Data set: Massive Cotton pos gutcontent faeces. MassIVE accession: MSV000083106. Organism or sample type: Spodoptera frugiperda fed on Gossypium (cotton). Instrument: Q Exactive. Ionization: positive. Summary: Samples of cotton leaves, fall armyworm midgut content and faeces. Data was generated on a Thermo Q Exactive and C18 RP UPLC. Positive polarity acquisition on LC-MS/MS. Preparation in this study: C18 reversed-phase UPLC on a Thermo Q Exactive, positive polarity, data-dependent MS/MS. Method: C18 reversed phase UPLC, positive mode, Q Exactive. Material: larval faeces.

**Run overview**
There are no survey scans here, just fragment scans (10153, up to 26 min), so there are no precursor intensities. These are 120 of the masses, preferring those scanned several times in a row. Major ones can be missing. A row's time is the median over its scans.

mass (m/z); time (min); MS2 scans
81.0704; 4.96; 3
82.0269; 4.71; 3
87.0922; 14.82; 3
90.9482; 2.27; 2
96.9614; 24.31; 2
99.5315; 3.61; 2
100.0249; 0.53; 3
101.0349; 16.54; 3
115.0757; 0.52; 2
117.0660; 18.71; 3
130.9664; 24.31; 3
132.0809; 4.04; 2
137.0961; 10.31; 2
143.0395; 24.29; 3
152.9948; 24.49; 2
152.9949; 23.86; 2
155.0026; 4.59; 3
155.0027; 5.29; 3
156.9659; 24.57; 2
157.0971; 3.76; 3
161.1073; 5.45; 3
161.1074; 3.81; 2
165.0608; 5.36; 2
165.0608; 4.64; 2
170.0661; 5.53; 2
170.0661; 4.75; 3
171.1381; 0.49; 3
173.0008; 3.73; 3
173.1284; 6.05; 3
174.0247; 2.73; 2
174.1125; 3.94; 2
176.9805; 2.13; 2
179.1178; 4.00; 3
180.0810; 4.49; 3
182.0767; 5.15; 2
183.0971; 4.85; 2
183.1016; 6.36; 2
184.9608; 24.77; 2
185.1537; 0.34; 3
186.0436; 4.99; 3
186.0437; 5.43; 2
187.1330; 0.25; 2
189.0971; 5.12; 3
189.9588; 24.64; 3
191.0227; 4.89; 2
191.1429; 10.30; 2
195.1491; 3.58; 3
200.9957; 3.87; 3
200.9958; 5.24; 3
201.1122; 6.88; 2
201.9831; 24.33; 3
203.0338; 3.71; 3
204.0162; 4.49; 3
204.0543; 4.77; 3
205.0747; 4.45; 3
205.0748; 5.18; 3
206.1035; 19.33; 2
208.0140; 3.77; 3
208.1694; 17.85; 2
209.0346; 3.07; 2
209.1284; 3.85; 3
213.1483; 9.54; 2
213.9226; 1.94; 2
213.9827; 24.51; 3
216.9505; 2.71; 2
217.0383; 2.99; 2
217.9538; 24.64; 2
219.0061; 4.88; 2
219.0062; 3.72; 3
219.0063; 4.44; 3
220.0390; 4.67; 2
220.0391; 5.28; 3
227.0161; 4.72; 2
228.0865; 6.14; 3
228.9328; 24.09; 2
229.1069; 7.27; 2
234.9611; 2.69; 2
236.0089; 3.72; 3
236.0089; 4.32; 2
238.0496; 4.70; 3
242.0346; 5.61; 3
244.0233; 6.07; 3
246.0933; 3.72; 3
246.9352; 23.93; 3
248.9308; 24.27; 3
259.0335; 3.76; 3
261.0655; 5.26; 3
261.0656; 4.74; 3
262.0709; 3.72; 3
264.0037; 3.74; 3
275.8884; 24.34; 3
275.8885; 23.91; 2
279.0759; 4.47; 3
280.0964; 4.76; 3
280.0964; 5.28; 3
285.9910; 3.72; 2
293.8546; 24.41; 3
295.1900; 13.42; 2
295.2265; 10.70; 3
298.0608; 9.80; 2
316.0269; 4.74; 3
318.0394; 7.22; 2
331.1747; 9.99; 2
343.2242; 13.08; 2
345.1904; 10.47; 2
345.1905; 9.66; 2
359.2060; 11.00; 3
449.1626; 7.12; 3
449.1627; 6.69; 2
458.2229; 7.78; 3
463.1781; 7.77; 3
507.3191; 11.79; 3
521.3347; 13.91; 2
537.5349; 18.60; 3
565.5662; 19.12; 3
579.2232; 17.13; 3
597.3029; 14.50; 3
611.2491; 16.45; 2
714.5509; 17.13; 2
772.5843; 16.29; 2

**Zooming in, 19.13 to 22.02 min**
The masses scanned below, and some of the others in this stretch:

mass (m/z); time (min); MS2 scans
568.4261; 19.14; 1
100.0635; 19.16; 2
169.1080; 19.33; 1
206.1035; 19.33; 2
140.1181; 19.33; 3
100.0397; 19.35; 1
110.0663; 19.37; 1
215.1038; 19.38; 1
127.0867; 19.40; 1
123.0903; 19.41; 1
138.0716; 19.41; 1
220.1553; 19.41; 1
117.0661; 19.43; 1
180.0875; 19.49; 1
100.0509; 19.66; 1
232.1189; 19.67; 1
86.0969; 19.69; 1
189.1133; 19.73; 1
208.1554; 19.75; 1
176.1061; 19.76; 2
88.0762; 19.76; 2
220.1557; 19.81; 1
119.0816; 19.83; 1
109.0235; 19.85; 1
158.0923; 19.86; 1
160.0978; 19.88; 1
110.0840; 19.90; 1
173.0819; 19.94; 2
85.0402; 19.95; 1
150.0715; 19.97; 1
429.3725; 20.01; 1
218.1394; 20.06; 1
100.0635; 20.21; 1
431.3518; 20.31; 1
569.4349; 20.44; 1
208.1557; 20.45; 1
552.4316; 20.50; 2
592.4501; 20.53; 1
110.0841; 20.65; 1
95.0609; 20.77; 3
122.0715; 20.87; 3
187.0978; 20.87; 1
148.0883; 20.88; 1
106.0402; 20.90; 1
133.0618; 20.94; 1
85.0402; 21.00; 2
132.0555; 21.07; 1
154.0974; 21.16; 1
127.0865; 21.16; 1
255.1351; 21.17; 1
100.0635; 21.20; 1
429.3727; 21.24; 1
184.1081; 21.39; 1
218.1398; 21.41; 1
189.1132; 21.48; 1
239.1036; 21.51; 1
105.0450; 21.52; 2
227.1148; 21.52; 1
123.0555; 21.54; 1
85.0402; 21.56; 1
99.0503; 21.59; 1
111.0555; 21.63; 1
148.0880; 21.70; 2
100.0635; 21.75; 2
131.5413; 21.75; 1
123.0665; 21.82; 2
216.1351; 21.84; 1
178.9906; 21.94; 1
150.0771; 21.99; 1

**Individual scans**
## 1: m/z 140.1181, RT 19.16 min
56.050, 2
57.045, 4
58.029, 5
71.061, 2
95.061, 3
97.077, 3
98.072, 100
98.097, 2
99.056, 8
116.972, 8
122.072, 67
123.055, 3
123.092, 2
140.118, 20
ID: Likely formula C7H13N3 ([M+H]+, ion C7H14N3+).
Peak assignments:
- m/z 98.072 C4H8N3+
- m/z 140.118 precursor

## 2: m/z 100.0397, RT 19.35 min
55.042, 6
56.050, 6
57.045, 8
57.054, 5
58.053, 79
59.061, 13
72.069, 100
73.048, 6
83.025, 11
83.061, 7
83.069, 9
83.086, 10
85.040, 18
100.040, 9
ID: Best ion formula, uncertain: C4H6NO2+. The call may need more than this one scan. Much of the strong signal is not assigned to this ion.

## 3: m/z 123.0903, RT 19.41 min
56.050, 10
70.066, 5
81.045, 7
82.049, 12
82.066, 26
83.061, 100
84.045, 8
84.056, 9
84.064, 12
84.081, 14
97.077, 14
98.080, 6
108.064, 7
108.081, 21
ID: Small ions: 108.081 C7H10N+, 97.077 C5H9N2+, 84.081 C5H10N+, 70.066 C4H8N+, 56.050 C3H6N+. No formula scored well. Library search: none.

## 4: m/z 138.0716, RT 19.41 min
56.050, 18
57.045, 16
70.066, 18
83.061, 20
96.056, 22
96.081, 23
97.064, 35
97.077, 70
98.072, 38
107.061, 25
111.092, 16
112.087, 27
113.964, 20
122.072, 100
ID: No formula scored well. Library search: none.

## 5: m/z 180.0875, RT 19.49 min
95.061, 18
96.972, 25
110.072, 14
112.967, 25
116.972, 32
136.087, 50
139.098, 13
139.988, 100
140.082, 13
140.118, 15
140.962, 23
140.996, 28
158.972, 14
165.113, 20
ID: Small ions: 136.087 C7H10N3+, 110.072 C5H8N3+, 95.061 C5H7N2+. No formula scored well. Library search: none.

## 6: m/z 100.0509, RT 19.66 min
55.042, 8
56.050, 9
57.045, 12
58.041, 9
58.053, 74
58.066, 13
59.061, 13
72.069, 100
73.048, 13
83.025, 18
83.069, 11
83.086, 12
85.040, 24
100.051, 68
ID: Neutral losses: NH3 to 83.025, HNCO to 57.045. Small ions: 85.040 C3H5N2O+, 83.025 C3H3N2O+, 57.045 C2H5N2+, 56.050 C3H6N+. No formula scored well. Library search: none.

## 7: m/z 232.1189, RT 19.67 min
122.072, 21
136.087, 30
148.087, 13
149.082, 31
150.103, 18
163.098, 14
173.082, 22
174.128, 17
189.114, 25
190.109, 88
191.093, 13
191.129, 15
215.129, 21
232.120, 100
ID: Best ion formula, uncertain: C11H14N5O+.
Peak assignments:
- m/z 122.072 C6H8N3+
- m/z 136.087 C7H10N3+
- m/z 148.087 C8H10N3+
- m/z 149.082 C7H9N4+
- m/z 150.103 C8H12N3+
- m/z 163.098 C8H11N4+
- m/z 173.082 C9H9N4+
- m/z 189.114 C10H13N4+
- m/z 190.109 C9H12N5+
- m/z 191.093 C9H11N4O+
- m/z 232.120 precursor

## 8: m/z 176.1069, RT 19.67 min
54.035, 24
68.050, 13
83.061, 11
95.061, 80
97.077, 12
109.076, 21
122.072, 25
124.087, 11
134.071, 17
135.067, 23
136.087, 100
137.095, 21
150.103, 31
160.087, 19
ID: Best ion formula, uncertain: C11H14NO+. The call may need more than this one scan.

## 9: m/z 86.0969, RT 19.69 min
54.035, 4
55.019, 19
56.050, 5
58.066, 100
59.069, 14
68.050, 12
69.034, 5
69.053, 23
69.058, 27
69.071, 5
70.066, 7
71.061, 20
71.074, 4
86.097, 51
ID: Likely formula C5H11N ([M+H]+, ion C5H12N+).

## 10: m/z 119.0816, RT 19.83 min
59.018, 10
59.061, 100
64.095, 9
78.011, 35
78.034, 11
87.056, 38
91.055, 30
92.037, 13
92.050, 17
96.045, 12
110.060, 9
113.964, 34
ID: Best ion formula, uncertain: C4H11N2O2+.

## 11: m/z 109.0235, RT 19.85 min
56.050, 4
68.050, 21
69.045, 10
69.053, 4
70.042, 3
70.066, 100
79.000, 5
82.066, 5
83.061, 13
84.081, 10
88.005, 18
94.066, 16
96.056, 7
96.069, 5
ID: No formula scored well. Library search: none.

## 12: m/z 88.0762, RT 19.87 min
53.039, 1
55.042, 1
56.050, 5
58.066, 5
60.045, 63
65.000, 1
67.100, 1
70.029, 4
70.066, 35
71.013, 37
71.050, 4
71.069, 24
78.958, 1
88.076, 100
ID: Neutral losses: H2O to 70.066, C2H4 to 60.045. Small ions: 71.050 C4H7O+, 70.066 C4H8N+, 60.045 C2H6NO+, 58.066 C3H8N+, 56.050 C3H6N+. No formula scored well. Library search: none.

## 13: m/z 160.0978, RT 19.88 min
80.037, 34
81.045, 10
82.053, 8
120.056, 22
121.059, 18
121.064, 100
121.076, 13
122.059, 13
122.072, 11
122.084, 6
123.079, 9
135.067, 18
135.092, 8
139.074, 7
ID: Small ions: 121.076 C7H9N2+, 81.045 C4H5N2+. No formula scored well. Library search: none.

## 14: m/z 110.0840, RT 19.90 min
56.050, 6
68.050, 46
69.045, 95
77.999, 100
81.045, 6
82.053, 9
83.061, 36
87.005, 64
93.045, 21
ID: Small ions: 83.061 C4H7N2+, 81.045 C4H5N2+, 69.045 C3H5N2+, 68.050 C4H6N+, 56.050 C3H6N+. No formula scored well. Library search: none.

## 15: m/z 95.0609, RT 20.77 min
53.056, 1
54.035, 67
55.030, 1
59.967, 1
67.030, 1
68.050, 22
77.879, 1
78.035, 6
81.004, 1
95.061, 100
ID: Neutral losses: HCN to 68.050. Small ions: 78.035 C5H4N+, 68.050 C4H6N+, 54.035 C3H4N+. No formula scored well. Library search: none.

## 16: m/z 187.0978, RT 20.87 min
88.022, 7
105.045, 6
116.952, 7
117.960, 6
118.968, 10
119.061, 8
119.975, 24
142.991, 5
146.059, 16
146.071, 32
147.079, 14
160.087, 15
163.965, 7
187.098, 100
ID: Best ion formula, uncertain: C10H11N4+.
Peak assignments:
- m/z 105.045 C6H5N2+
- m/z 119.061 C7H7N2+
- m/z 146.059 C7H6N4+•
- m/z 146.071 C8H8N3+
- m/z 147.079 C8H9N3+•
- m/z 160.087 C9H10N3+
- m/z 187.098 precursor

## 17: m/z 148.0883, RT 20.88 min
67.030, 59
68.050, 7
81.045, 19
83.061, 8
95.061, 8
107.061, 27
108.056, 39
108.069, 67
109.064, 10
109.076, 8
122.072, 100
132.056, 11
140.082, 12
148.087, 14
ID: Likely formula C8H9N3 ([M+H]+, ion C8H10N3+).
Peak assignments:
- m/z 67.030 C3H3N2+
- m/z 68.050 C4H6N+
- m/z 81.045 C4H5N2+
- m/z 83.061 C4H7N2+
- m/z 95.061 C5H7N2+
- m/z 107.061 C6H7N2+
- m/z 108.056 C5H6N3+
- m/z 108.069 C6H8N2+•
- m/z 109.064 C5H7N3+•
- m/z 109.076 C6H9N2+
- m/z 122.072 C6H8N3+
- m/z 132.056 C7H6N3+
- m/z 148.087 precursor

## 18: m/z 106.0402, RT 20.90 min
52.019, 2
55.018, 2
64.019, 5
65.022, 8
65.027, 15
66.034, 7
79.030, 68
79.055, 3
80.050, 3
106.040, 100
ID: Likely formula C5H3N3 ([M+H]+, ion C5H4N3+).
Candidates for C5H3N3 [M+H]+, with the chance of each:
- pyridazine-3-carbonitrile, N#Cc1cccnn1 (0.04)
- 2-pyrazol-4-ylideneacetonitrile, N#CC=C1C=NN=C1 (0.04)
- pyrrolo[3,4-c]pyrazole, C1=NC=C2C=NN=C12 (0.04)
- not listed (0.88)
Peak assignments:
- m/z 64.019 C4H2N+
- m/z 65.027 C4H3N+•
- m/z 66.034 C4H4N+
- m/z 79.030 C4H3N2+
- m/z 106.040 precursor

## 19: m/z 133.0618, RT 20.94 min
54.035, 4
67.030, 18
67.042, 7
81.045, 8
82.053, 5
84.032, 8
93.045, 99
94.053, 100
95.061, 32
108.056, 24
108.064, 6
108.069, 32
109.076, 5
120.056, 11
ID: Small ions: 95.061 C5H7N2+, 81.045 C4H5N2+, 67.030 C3H3N2+. No formula scored well. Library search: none.

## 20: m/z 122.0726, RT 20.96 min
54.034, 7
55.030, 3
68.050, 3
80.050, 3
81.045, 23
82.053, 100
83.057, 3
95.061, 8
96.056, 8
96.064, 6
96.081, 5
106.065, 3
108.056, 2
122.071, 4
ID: Likely formula C6H7N3 ([M+H]+, ion C6H8N3+).
Peak assignments:
- m/z 54.034 C3H4N+
- m/z 81.045 C4H5N2+
- m/z 95.061 C5H7N2+
- m/z 96.056 C4H6N3+
- m/z 122.071 precursor

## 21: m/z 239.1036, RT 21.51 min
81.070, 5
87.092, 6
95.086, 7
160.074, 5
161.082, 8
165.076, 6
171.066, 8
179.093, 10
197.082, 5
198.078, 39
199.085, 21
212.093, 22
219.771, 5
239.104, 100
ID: Neutral losses: HCN to 212.093. Small ions: 161.082 C8H9N4+, 95.086 C7H11+, 87.092 C4H11N2+, 81.070 C6H9+. No formula scored well. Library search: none.

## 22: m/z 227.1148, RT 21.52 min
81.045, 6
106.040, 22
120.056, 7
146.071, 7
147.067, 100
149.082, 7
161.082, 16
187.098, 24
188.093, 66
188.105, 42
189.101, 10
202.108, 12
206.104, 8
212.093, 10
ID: Small ions: 161.082 C8H9N4+, 149.082 C7H9N4+, 120.056 C6H6N3+, 106.040 C5H4N3+, 81.045 C4H5N2+. No formula scored well. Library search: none.

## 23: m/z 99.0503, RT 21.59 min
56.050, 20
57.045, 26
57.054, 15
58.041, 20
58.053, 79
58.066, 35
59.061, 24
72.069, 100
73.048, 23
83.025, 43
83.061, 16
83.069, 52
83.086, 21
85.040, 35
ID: No formula scored well. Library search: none.

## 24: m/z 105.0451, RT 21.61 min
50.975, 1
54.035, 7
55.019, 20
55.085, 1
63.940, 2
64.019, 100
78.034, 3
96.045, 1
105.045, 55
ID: Best ion formula, uncertain: C6H5N2+. May be an in-source fragment.
Peak assignments:
- m/z 64.019 C4H2N+
- m/z 105.045 precursor

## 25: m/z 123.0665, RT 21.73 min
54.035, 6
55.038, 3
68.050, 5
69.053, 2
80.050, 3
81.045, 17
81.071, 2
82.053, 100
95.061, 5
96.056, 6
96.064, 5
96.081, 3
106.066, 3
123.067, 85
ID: Tentative formulas, best first: C5H7N4+, score 0.79. Top candidate: [M+H]+ of C5H6N4. Under C5H7N4+: assigned ions: 96.056 C4H6N3+, 81.045 C4H5N2+, 68.050 C4H6N+, 54.035 C3H4N+. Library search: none.

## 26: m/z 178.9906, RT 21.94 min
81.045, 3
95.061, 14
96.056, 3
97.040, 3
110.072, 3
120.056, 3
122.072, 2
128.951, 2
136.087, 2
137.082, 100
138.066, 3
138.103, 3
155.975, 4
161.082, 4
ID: No formula scored well. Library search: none.

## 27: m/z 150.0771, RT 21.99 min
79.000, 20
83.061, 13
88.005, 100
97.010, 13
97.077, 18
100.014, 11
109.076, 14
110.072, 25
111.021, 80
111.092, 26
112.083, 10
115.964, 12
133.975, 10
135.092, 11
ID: Small ions: 111.092 C6H11N2+, 97.077 C5H9N2+, 83.061 C4H7N2+. No formula scored well. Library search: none.

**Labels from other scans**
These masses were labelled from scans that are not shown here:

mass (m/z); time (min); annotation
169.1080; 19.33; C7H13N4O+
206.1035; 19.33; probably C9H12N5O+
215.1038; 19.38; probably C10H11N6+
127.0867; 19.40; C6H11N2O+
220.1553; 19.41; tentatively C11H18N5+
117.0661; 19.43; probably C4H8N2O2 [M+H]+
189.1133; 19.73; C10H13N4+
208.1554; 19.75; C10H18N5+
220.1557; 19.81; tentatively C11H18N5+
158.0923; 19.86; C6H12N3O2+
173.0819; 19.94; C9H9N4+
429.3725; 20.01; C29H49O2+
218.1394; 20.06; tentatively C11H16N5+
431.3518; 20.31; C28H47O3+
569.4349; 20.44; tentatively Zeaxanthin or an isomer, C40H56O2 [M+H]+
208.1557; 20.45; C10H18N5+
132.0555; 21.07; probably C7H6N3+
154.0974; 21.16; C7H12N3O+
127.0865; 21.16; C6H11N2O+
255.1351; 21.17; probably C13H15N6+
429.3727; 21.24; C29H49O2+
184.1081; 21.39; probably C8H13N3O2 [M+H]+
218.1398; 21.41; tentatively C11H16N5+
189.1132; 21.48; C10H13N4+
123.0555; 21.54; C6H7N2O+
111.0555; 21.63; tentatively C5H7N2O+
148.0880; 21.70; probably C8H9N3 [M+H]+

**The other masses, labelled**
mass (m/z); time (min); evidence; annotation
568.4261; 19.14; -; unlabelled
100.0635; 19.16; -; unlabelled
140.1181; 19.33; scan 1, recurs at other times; probably C7H13N3 [M+H]+ (perhaps background, or a peak's tail)
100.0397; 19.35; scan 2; tentatively C4H6NO2+ (the spectrum may be mixed)
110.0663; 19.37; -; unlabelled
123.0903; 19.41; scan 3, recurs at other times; unlabelled (perhaps background, or a peak's tail)
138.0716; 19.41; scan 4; unlabelled
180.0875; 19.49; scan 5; unlabelled
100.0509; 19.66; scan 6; unlabelled
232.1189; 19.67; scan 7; tentatively C11H14N5O+
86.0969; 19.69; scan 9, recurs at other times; probably C5H11N [M+H]+ (perhaps background, or a peak's tail)
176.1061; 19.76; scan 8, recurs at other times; tentatively C11H14NO+ (perhaps background, or a peak's tail)
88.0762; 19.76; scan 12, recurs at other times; unlabelled (perhaps background, or a peak's tail)
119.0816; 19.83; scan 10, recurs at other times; tentatively C4H11N2O2+ (perhaps background, or a peak's tail)
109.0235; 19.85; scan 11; unlabelled
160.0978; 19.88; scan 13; unlabelled
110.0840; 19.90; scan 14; unlabelled
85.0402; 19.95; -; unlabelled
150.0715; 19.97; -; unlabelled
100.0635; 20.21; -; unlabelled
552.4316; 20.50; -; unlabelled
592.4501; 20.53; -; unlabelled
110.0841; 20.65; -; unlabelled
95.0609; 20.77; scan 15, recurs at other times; unlabelled (perhaps background, or a peak's tail)
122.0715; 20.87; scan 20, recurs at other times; probably C6H7N3 [M+H]+ (perhaps background, or a peak's tail)
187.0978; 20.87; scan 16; tentatively C10H11N4+
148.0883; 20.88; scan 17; probably C8H9N3 [M+H]+
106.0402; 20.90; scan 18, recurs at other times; probably C5H3N3 [M+H]+ (perhaps background, or a peak's tail)
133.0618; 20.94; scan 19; unlabelled
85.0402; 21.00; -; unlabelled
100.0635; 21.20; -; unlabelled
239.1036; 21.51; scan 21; unlabelled
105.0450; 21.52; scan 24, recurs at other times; tentatively C6H5N2+ (perhaps background, or a peak's tail)
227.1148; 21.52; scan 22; unlabelled
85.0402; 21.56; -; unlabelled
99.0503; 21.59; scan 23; unlabelled
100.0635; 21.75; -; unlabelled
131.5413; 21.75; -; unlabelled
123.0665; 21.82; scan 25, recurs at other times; unlabelled (perhaps background, or a peak's tail)
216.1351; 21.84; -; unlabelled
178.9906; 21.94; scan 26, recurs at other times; unlabelled (perhaps background, or a peak's tail)
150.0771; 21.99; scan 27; unlabelled